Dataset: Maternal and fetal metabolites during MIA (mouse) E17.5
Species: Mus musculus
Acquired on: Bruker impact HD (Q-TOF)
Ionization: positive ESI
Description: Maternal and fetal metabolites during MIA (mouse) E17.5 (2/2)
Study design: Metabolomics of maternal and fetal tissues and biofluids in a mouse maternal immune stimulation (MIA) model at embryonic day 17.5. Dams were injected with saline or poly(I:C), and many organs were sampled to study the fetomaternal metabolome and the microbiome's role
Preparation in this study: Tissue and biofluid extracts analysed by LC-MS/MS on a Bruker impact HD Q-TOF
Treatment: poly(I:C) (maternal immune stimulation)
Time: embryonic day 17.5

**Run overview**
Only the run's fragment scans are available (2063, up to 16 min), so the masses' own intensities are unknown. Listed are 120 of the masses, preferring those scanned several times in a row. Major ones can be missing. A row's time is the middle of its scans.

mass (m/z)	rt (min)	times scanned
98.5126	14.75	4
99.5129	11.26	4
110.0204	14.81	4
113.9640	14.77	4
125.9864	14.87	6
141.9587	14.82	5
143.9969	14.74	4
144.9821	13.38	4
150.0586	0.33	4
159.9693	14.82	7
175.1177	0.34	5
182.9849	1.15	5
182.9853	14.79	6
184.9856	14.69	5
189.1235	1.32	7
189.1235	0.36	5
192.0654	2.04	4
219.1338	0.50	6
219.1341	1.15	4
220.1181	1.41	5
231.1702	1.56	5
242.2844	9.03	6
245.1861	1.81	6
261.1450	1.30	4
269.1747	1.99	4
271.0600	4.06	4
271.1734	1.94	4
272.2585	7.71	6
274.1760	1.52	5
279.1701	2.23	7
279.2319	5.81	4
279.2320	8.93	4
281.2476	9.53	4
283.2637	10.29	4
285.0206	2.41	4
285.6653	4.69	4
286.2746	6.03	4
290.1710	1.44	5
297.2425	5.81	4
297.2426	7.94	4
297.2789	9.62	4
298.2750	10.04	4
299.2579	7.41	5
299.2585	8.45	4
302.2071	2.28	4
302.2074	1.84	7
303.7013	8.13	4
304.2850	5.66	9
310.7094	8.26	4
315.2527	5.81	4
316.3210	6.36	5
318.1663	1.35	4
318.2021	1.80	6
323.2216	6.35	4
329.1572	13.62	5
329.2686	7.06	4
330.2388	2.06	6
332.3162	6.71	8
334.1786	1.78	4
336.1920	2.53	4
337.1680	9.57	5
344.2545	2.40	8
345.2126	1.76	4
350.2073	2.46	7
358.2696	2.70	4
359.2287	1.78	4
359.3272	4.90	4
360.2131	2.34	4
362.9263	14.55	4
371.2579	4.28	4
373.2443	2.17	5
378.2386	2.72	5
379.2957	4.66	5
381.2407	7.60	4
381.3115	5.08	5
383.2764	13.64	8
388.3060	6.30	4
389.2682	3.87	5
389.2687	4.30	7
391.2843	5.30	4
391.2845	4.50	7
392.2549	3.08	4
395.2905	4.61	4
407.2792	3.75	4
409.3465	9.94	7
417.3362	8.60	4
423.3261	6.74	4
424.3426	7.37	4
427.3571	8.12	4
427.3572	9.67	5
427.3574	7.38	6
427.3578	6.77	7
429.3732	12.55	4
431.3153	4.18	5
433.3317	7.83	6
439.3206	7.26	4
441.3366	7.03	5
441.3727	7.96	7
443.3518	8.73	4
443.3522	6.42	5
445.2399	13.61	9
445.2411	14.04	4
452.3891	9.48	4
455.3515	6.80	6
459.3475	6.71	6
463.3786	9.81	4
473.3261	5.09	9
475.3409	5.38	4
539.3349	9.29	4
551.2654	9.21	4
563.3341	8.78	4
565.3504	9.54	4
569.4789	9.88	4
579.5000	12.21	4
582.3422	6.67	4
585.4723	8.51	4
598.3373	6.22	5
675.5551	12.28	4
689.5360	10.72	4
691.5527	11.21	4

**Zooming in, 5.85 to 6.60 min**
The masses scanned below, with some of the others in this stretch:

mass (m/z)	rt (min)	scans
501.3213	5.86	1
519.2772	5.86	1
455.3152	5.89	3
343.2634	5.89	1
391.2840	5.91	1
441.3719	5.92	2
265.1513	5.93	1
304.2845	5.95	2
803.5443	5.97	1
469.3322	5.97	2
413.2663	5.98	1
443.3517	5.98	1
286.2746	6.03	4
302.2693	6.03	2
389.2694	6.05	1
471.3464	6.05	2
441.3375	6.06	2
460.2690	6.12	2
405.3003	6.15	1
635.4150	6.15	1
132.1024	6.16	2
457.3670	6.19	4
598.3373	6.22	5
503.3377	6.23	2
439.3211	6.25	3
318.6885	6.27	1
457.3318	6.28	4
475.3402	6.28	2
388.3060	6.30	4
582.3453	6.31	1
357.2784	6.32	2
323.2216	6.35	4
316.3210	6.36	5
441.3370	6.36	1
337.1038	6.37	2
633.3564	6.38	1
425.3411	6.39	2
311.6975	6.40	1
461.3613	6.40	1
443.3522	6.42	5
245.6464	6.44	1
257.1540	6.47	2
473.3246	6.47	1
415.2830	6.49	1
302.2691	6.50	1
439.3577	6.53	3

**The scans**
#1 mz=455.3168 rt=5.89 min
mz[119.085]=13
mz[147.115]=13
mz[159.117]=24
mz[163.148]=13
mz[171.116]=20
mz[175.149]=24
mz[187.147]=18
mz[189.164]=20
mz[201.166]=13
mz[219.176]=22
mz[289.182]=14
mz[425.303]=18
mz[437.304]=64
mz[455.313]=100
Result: The ion is C29H43O4+. Estimated probability 1.00.
Assigned peaks:
  455.313 = C29H43O4+ (precursor)
  437.304 = C29H41O3+ (H2O lost)
  425.303 = C28H41O3+ (CH2O lost)
  289.182 = C18H25O3+
  219.176 = C15H23O+
  201.166 = C15H21+
  189.164 = C14H21+
  187.147 = C14H19+
  175.149 = C13H19+
  171.116 = C13H15+
  163.148 = C12H19+
  159.117 = C12H15+
  119.085 = C9H11+

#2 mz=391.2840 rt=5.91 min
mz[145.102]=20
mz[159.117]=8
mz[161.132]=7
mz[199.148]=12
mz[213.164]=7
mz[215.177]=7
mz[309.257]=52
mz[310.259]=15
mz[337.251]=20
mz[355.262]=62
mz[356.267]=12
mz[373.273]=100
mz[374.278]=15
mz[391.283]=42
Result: Formula C24H38O4, ion [M+H]+. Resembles 12-Ketolithocholic acid (CC(CCC(=O)O)C1CCC2C3CCC4CC(O)CCC4(C)C3CC(=O)C12C) but not peak for peak; possibly an isomer. Belongs to Lipids and lipid-like molecules > Steroids and steroid derivatives.
Assigned peaks:
  391.283 = C24H39O4+ (precursor)
  373.273 = C24H37O3+ (H2O lost)
  355.262 = C24H35O2+ (2 H2O lost)
  337.251 = C24H33O+ (3 H2O lost)
  309.257 = C23H33+
  213.164 = C16H21+
  199.148 = C15H19+
  161.132 = C12H17+
  159.117 = C12H15+
  145.102 = C11H13+

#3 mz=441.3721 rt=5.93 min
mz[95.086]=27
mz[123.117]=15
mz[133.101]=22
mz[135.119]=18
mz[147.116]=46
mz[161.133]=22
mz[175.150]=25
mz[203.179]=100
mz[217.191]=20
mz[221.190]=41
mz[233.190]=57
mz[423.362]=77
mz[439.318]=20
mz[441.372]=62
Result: The ion is C30H49O2+. Estimated probability 1.00. Class: Prenol lipids.
Assigned peaks:
  441.372 = C30H49O2+ (precursor)
  423.362 = C30H47O+ (H2O lost)
  233.190 = C16H25O+
  221.190 = C15H25O+
  203.179 = C15H23+
  161.133 = C12H17+
  147.116 = C11H15+
  133.101 = C10H13+
  123.117 = C9H15+
  95.086 = C7H11+

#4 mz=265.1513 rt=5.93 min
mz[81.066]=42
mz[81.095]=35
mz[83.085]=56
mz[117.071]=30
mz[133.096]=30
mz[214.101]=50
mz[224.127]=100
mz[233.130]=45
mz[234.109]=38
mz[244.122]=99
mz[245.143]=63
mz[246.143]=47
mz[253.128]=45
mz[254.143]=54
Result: Mass differences fit CH5N to 234.109. By mass alone: 83.085 C6H11+.

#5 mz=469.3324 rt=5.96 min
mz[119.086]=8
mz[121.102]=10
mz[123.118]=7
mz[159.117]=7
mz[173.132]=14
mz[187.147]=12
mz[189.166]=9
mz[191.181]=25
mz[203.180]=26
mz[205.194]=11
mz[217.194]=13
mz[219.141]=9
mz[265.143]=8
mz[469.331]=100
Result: The ion is C30H45O4+. Estimated probability 1.00. Class: Prenol lipids.
Assigned peaks:
  469.331 = C30H45O4+ (precursor)
  265.143 = C15H21O4+
  217.194 = C16H25+
  205.194 = C15H25+
  203.180 = C15H23+
  191.181 = C14H23+
  187.147 = C14H19+
  173.132 = C13H17+
  159.117 = C12H15+
  123.118 = C9H15+
  121.102 = C9H13+
  119.086 = C9H11+

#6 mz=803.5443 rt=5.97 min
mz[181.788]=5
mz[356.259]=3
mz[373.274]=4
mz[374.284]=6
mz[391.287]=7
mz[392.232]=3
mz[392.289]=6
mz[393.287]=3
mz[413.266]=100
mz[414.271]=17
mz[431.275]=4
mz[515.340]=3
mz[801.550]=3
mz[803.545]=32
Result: Comes out with scan 2, and together they fit one molecule, C24H38O4, as [M+H]+ there and [2M+Na]+ here. The ion is then C48H76NaO8+.
Assigned peaks:
  803.545 = C48H76NaO8+ (precursor)
  391.287 = C24H39O4+

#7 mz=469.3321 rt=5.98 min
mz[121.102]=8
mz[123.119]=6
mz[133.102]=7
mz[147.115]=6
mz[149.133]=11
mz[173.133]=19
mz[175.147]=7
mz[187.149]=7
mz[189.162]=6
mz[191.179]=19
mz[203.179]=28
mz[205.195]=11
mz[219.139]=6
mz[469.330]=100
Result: The ion is C30H45O4+. Estimated probability 1.00. Class: Prenol lipids.
Assigned peaks:
  469.330 = C30H45O4+ (precursor)
  219.139 = C14H19O2+
  205.195 = C15H25+
  203.179 = C15H23+
  191.179 = C14H23+
  187.149 = C14H19+
  175.147 = C13H19+
  173.133 = C13H17+
  149.133 = C11H17+
  133.102 = C10H13+
  121.102 = C9H13+

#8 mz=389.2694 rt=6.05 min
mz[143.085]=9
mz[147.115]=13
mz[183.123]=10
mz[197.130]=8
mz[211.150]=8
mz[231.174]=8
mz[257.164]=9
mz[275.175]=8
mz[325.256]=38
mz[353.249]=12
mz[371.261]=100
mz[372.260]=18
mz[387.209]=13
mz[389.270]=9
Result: The ion is C24H37O4+. Estimated probability 0.92.
Possible structures for C24H36O4 [M+H]+ (probability):
  3,12-Diketocholanic acid, CC(CCC(=O)O)C1CCC2C3CCC4CC(=O)CCC4(C)C3CC(=O)C12C 10%
  not listed 90%
Assigned peaks:
  389.270 = C24H37O4+ (precursor)
  371.261 = C24H35O3+ (H2O lost)
  353.249 = C24H33O2+ (2 H2O lost)
  231.174 = C16H23O+
  143.085 = C11H11+

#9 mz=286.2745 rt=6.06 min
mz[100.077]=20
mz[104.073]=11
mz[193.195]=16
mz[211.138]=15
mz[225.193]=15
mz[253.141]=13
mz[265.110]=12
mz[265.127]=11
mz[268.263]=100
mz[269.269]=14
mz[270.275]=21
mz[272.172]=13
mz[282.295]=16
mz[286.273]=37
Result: Ion C17H36NO2+, likely [M+H]+ of C17H35NO2; structure open.

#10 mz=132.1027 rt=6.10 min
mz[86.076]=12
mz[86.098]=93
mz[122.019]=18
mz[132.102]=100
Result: Ion C6H14NO2+, likely [M+H]+ of C6H13NO2; structure open. Estimated probability 0.93. Class: Carboxylic acids and derivatives.
Assigned peaks:
  132.102 = C6H14NO2+ (precursor)
  86.098 = C5H12N+ (CH2O2 lost)

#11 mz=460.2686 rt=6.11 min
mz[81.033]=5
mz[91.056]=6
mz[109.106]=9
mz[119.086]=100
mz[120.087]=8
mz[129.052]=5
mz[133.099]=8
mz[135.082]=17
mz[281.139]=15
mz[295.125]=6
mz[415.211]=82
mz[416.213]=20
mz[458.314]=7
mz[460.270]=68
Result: Mass differences fit C2H7N to 415.211. By mass alone: 135.082 C9H11O+, 119.086 C9H11+.

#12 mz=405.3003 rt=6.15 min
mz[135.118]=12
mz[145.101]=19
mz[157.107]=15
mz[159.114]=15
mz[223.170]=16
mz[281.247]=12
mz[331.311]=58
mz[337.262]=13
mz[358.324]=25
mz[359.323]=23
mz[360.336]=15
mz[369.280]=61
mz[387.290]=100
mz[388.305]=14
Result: The ion is C25H41O4+.

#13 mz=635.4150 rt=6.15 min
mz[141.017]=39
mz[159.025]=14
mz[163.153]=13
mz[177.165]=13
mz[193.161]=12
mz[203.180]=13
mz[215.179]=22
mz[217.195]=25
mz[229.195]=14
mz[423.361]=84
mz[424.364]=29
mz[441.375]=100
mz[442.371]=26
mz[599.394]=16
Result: The ion is C36H59O9+. Estimated probability 0.99.
Assigned peaks:
  599.394 = C36H55O7+ (2 H2O lost)
  441.375 = C30H49O2+
  423.361 = C30H47O+
  229.195 = C17H25+
  217.195 = C16H25+
  215.179 = C16H23+
  203.180 = C15H23+
  177.165 = C13H21+
  141.017 = C6H5O4+

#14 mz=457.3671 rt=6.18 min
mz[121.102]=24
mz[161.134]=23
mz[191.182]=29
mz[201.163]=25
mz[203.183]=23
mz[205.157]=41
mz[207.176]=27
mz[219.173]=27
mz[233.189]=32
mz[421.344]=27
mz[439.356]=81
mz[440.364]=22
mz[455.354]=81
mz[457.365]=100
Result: The ion is C30H49O3+. Estimated probability 1.00.
Assigned peaks:
  457.365 = C30H49O3+ (precursor)
  439.356 = C30H47O2+ (H2O lost)
  421.344 = C30H45O+ (2 H2O lost)
  233.189 = C16H25O+
  219.173 = C15H23O+
  207.176 = C14H23O+
  205.157 = C14H21O+
  201.163 = C15H21+
  161.134 = C12H17+
  121.102 = C9H13+

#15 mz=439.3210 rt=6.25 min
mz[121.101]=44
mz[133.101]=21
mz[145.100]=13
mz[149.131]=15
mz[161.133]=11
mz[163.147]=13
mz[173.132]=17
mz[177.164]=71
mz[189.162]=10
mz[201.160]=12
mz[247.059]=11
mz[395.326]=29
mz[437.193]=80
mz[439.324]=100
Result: Tentative composition C29H43O3+. Estimated probability 0.84.
Assigned peaks:
  439.324 = C29H43O3+ (precursor)
  177.164 = C13H21+
  173.132 = C13H17+
  163.147 = C12H19+
  161.133 = C12H17+
  145.100 = C11H13+
  133.101 = C10H13+
  121.101 = C9H13+

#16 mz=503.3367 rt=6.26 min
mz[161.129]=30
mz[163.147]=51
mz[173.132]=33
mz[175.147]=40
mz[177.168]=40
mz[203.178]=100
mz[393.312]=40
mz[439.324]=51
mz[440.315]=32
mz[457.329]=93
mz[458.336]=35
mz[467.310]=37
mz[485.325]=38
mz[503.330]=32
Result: The ion is C30H47O6+.

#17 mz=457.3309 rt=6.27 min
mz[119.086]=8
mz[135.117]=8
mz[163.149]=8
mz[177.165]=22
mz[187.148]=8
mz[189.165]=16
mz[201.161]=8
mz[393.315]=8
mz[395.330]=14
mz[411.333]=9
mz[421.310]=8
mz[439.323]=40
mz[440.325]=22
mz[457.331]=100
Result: The ion is C29H45O4+. Estimated probability 1.00.
Assigned peaks:
  457.331 = C29H45O4+ (precursor)
  439.323 = C29H43O3+ (H2O lost)
  421.310 = C29H41O2+ (2 H2O lost)
  395.330 = C28H43O+ (CH2O3 lost)
  393.315 = C28H41O+ (CH2O2 + H2O lost)
  189.165 = C14H21+
  187.148 = C14H19+
  177.165 = C13H21+
  163.149 = C12H19+
  135.117 = C10H15+
  119.086 = C9H11+

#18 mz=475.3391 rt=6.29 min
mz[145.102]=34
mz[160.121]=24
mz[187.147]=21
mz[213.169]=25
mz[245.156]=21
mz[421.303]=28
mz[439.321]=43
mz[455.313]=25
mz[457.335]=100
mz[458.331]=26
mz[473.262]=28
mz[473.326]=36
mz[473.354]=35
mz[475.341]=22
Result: The ion is C29H47O5+. A better scan would help confirm this.

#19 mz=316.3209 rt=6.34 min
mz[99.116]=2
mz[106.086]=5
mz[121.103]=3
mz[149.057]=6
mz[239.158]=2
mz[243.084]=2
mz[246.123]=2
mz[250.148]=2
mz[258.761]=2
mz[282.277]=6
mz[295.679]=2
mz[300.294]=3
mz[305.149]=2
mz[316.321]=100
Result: Tentative composition C19H42NO2+.

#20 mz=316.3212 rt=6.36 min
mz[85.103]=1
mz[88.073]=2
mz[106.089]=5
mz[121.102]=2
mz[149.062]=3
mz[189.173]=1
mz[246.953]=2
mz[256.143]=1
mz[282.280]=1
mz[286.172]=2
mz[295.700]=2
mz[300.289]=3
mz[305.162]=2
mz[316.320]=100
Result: Tentative composition C19H42NO2+.

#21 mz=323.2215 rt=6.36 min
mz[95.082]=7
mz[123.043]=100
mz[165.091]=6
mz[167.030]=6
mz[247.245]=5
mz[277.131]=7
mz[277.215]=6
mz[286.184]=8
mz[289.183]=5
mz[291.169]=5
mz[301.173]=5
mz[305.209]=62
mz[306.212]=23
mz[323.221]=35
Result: Ion C19H31O4+, likely [M+H]+ of C19H30O4; structure open. Estimated probability 0.83.
Assigned peaks:
  323.221 = C19H31O4+ (precursor)
  305.209 = C19H29O3+ (H2O lost)
  277.215 = C18H29O2+ (CH2O2 lost)
  165.091 = C10H13O2+
  123.043 = C7H7O2+

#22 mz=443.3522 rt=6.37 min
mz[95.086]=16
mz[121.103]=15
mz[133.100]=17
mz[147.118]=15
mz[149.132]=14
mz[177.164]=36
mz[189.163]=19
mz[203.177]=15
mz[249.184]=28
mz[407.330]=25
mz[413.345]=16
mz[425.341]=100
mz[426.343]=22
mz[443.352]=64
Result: The ion is C29H47O3+. Estimated probability 1.00.
Assigned peaks:
  443.352 = C29H47O3+ (precursor)
  425.341 = C29H45O2+ (H2O lost)
  407.330 = C29H43O+ (2 H2O lost)
  249.184 = C16H25O2+
  189.163 = C14H21+
  177.164 = C13H21+
  149.132 = C11H17+
  147.118 = C11H15+
  133.100 = C10H13+
  121.103 = C9H13+
  95.086 = C7H11+

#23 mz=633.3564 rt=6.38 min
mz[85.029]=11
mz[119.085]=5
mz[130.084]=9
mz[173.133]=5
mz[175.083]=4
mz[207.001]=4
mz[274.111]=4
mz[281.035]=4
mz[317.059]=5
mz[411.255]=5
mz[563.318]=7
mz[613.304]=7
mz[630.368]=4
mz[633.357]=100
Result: By mass alone: 173.133 C13H17+, 85.029 C4H5O2+.

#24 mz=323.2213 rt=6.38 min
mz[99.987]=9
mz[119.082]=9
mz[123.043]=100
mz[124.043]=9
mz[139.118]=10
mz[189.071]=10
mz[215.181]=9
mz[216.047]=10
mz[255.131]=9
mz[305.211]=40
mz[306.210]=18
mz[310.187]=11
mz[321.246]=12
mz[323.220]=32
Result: Ion C19H31O4+, likely [M+H]+ of C19H30O4; structure open. Estimated probability 0.81.
Assigned peaks:
  323.220 = C19H31O4+ (precursor)
  305.211 = C19H29O3+ (H2O lost)
  215.181 = C16H23+
  123.043 = C7H7O2+

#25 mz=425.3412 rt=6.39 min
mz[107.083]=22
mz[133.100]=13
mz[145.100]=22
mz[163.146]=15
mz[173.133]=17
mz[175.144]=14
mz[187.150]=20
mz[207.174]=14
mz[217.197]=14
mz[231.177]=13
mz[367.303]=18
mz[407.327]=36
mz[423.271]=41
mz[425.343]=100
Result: Tentative composition C29H45O2+.

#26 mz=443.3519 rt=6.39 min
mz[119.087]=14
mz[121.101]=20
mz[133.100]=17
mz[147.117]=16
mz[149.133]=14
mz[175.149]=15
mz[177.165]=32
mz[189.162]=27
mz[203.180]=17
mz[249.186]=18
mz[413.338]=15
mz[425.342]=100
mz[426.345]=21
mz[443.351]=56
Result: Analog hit: ChenoDeoxyCholic acid | CC(CCC(=O)O)C1CCC2C3C(O)CC4CC(O)CCC4(C)C3CCC12C | [M+H-H2O]+ | delta +68.0626 | +C5H8. That gives C29H47O3+. The link is tentative.
Assigned peaks:
  443.351 = C29H47O3+ (precursor)
  425.342 = C29H45O2+ (H2O lost)
  249.186 = C16H25O2+
  203.180 = C15H23+
  189.162 = C14H21+
  177.165 = C13H21+
  175.149 = C13H19+
  149.133 = C11H17+
  147.117 = C11H15+
  133.100 = C10H13+
  121.101 = C9H13+
  119.087 = C9H11+

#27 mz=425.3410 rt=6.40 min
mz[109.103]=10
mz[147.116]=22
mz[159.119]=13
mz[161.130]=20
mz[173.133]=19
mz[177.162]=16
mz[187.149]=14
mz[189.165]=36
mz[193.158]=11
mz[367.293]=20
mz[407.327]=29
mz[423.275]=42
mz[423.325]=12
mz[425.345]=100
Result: Tentative composition C29H45O2+.

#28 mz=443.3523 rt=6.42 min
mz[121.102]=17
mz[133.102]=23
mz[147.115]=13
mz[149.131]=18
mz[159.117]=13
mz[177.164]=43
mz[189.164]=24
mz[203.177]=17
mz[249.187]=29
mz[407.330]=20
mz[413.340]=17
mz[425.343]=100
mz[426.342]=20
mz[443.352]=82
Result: The ion is C29H47O3+. Estimated probability 1.00.
Assigned peaks:
  443.352 = C29H47O3+ (precursor)
  425.343 = C29H45O2+ (H2O lost)
  413.340 = C28H45O2+ (CH2O lost)
  407.330 = C29H43O+ (2 H2O lost)
  249.187 = C16H25O2+
  189.164 = C14H21+
  177.164 = C13H21+
  159.117 = C12H15+
  149.131 = C11H17+
  133.102 = C10H13+
  121.102 = C9H13+

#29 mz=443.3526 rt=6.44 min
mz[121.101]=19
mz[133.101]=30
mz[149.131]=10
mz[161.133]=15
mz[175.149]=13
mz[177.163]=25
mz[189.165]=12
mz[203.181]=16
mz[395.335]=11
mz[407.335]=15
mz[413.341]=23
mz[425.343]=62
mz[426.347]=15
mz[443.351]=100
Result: The ion is C29H47O3+. Estimated probability 1.00.
Assigned peaks:
  443.351 = C29H47O3+ (precursor)
  425.343 = C29H45O2+ (H2O lost)
  413.341 = C28H45O2+ (CH2O lost)
  407.335 = C29H43O+ (2 H2O lost)
  203.181 = C15H23+
  189.165 = C14H21+
  177.163 = C13H21+
  175.149 = C13H19+
  161.133 = C12H17+
  133.101 = C10H13+
  121.101 = C9H13+

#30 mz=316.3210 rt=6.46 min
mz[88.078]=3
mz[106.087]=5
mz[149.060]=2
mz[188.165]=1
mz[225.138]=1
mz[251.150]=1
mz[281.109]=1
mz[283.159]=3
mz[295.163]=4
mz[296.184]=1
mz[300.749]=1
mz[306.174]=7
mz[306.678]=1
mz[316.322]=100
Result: Tentative composition C19H42NO2+. A better scan would help confirm this.

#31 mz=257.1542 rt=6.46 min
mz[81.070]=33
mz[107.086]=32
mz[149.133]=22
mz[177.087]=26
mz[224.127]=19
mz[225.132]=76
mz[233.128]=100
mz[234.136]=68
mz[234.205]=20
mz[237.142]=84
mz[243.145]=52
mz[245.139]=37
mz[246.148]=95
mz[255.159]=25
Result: By mass alone: 149.133 C11H17+, 107.086 C8H11+, 81.070 C6H9+.

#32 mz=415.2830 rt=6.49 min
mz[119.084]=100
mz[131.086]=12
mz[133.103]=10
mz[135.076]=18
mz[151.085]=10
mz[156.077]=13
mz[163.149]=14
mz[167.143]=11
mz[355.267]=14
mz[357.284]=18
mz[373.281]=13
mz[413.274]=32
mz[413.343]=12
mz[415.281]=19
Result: Tentative composition C24H40NaO4+. Estimated probability 0.84.
Possible structures for C24H40O4 [M+Na]+ (probability):
  ChenoDeoxyCholic acid, CC(CCC(=O)O)C1CCC2C3C(O)CC4CC(O)CCC4(C)C3CCC12C 7%
  Deoxycholic acid, CC(CCC(=O)O)C1CCC2C3CCC4CC(O)CCC4(C)C3CC(O)C12C 4%
  not listed 89%
Assigned peaks:
  415.281 = C24H40NaO4+ (precursor)
  167.143 = C11H19O+
  163.149 = C12H19+
  131.086 = C10H11+

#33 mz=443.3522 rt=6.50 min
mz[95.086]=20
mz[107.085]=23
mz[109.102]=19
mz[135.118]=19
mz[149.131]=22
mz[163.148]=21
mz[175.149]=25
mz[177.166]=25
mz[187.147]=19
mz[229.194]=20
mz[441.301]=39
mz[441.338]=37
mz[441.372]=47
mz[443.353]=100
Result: The ion is C29H47O3+.

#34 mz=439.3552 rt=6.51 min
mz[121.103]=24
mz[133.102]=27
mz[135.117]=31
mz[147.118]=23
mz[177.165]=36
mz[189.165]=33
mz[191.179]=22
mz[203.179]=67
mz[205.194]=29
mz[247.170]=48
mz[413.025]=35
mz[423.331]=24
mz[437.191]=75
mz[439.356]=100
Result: Tentative composition C30H47O2+. Estimated probability 0.83.
Assigned peaks:
  439.356 = C30H47O2+ (precursor)
  247.170 = C16H23O2+
  205.194 = C15H25+
  203.179 = C15H23+
  191.179 = C14H23+
  189.165 = C14H21+
  177.165 = C13H21+
  147.118 = C11H15+
  135.117 = C10H15+
  133.102 = C10H13+
  121.103 = C9H13+

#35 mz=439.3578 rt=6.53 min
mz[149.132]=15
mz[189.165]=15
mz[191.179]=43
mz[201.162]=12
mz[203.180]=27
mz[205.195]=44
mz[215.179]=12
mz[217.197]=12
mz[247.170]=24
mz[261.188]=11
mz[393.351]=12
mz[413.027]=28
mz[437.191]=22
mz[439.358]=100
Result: The ion is C30H47O2+. Estimated probability 1.00.
Possible structures (probability):
  Oleanolic acid, CC1(C)CCC2(C(=O)O)CCC3(C)C(=CCC4C5(C)CCC(O)C(C)(C)C5CCC43C)C2C1 as [M+H-H2O]+ 10%
  CC1(C)CCC2(C(=O)O)CCC3(C)C(=CCC4C5(C)CC=CC(C)(C)C5CCC43C)C2C1 as [M+H]+ 7%
  Ursolic acid, CC1CCC2(C(=O)O)CCC3(C)C(=CCC4C5(C)CCC(O)C(C)(C)C5CCC43C)C2C1C as [M+H-H2O]+ 6%
  Ursolic acid (Malol), CC1CC(C(=O)O)C2CCC3(C)C(=CCC4C5(C)CCC(O)C(C)(C)C5CCC43C)C2C1C as [M+H-H2O]+ 4%
  Dulcioic acid, CC1C(C(=O)O)CCC2(C)CCC3(C)C(=CCC4C5(C)CCC(O)C(C)(C)C5CCC43C)C12 as [M+H-H2O]+ 3%
  not listed 70%
Assigned peaks:
  439.358 = C30H47O2+ (precursor)
  393.351 = C29H45+ (CH2O2 lost)
  247.170 = C16H23O2+
  215.179 = C16H23+
  205.195 = C15H25+
  203.180 = C15H23+
  201.162 = C15H21+
  191.179 = C14H23+
  189.165 = C14H21+
  149.132 = C11H17+

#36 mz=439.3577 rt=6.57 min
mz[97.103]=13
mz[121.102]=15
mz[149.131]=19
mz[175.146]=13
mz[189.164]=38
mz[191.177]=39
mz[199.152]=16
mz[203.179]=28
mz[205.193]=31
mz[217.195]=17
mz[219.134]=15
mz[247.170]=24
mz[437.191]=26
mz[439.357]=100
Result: The ion is C30H47O2+.

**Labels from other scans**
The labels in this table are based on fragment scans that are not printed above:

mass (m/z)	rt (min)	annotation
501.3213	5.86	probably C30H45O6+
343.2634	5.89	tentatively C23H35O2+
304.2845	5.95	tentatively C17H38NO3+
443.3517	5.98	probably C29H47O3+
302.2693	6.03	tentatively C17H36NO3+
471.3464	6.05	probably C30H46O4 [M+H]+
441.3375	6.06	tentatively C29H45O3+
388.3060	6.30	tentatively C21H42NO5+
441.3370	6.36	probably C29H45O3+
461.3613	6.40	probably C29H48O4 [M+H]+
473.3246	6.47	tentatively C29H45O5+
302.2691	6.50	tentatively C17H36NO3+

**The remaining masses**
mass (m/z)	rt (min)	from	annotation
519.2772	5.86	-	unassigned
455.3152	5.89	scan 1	C29H43O4+
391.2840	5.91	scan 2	tentatively 12-Ketolithocholic acid or an isomer, C24H38O4 [M+H]+
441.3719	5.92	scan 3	C30H49O2+
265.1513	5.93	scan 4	unassigned
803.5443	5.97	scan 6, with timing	probably [2M+Na]+ of the molecule that gives 391.2840 (tentatively 12-Ketolithocholic acid or an isomer)
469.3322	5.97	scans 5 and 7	C30H45O4+
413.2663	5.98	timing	probably [M+Na]+ of the molecule that gives 391.2840 (tentatively 12-Ketolithocholic acid or an isomer)
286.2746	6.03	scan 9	probably C17H35NO2 [M+H]+
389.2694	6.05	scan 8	C24H37O4+
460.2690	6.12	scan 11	unassigned
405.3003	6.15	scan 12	probably C25H41O4+
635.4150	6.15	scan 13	C36H59O9+
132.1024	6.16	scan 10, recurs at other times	probably C6H13NO2 [M+H]+ (perhaps background, or a peak's tail)
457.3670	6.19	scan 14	C30H49O3+
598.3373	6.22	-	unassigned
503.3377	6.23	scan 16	probably C30H47O6+
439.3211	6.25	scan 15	tentatively C29H43O3+
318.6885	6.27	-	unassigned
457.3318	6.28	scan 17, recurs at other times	C29H45O4+ (perhaps background, or a peak's tail)
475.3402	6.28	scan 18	probably C29H47O5+
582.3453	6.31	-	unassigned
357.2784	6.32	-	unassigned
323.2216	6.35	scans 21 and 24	probably C19H30O4 [M+H]+
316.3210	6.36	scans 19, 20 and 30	tentatively C19H42NO2+
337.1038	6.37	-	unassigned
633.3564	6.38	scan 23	unassigned
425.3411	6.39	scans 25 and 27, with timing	probably [M+H-2H2O]+ of the molecule that gives 461.3613 (C29H48O4)
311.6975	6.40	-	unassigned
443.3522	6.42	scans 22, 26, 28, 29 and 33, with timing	probably [M+H-H2O]+ of the molecule that gives 461.3613 (C29H48O4)
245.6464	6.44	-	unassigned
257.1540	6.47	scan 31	unassigned
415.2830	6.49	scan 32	tentatively C24H40NaO4+
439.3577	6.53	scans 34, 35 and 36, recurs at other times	tentatively C30H47O2+ (perhaps background, or a peak's tail)

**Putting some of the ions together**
- At 5.91 min, 3 masses probably come from one molecule, tentatively 12-Ketolithocholic acid or an isomer (C24H38O4): 391.2840 [M+H]+, 413.2663 [M+Na]+ and 803.5443 [2M+Na]+.
- At 6.40 min, 3 masses probably come from one molecule, C29H48O4: 461.3613 [M+H]+, 443.3522 [M+H-H2O]+ and 425.3411 [M+H-2H2O]+.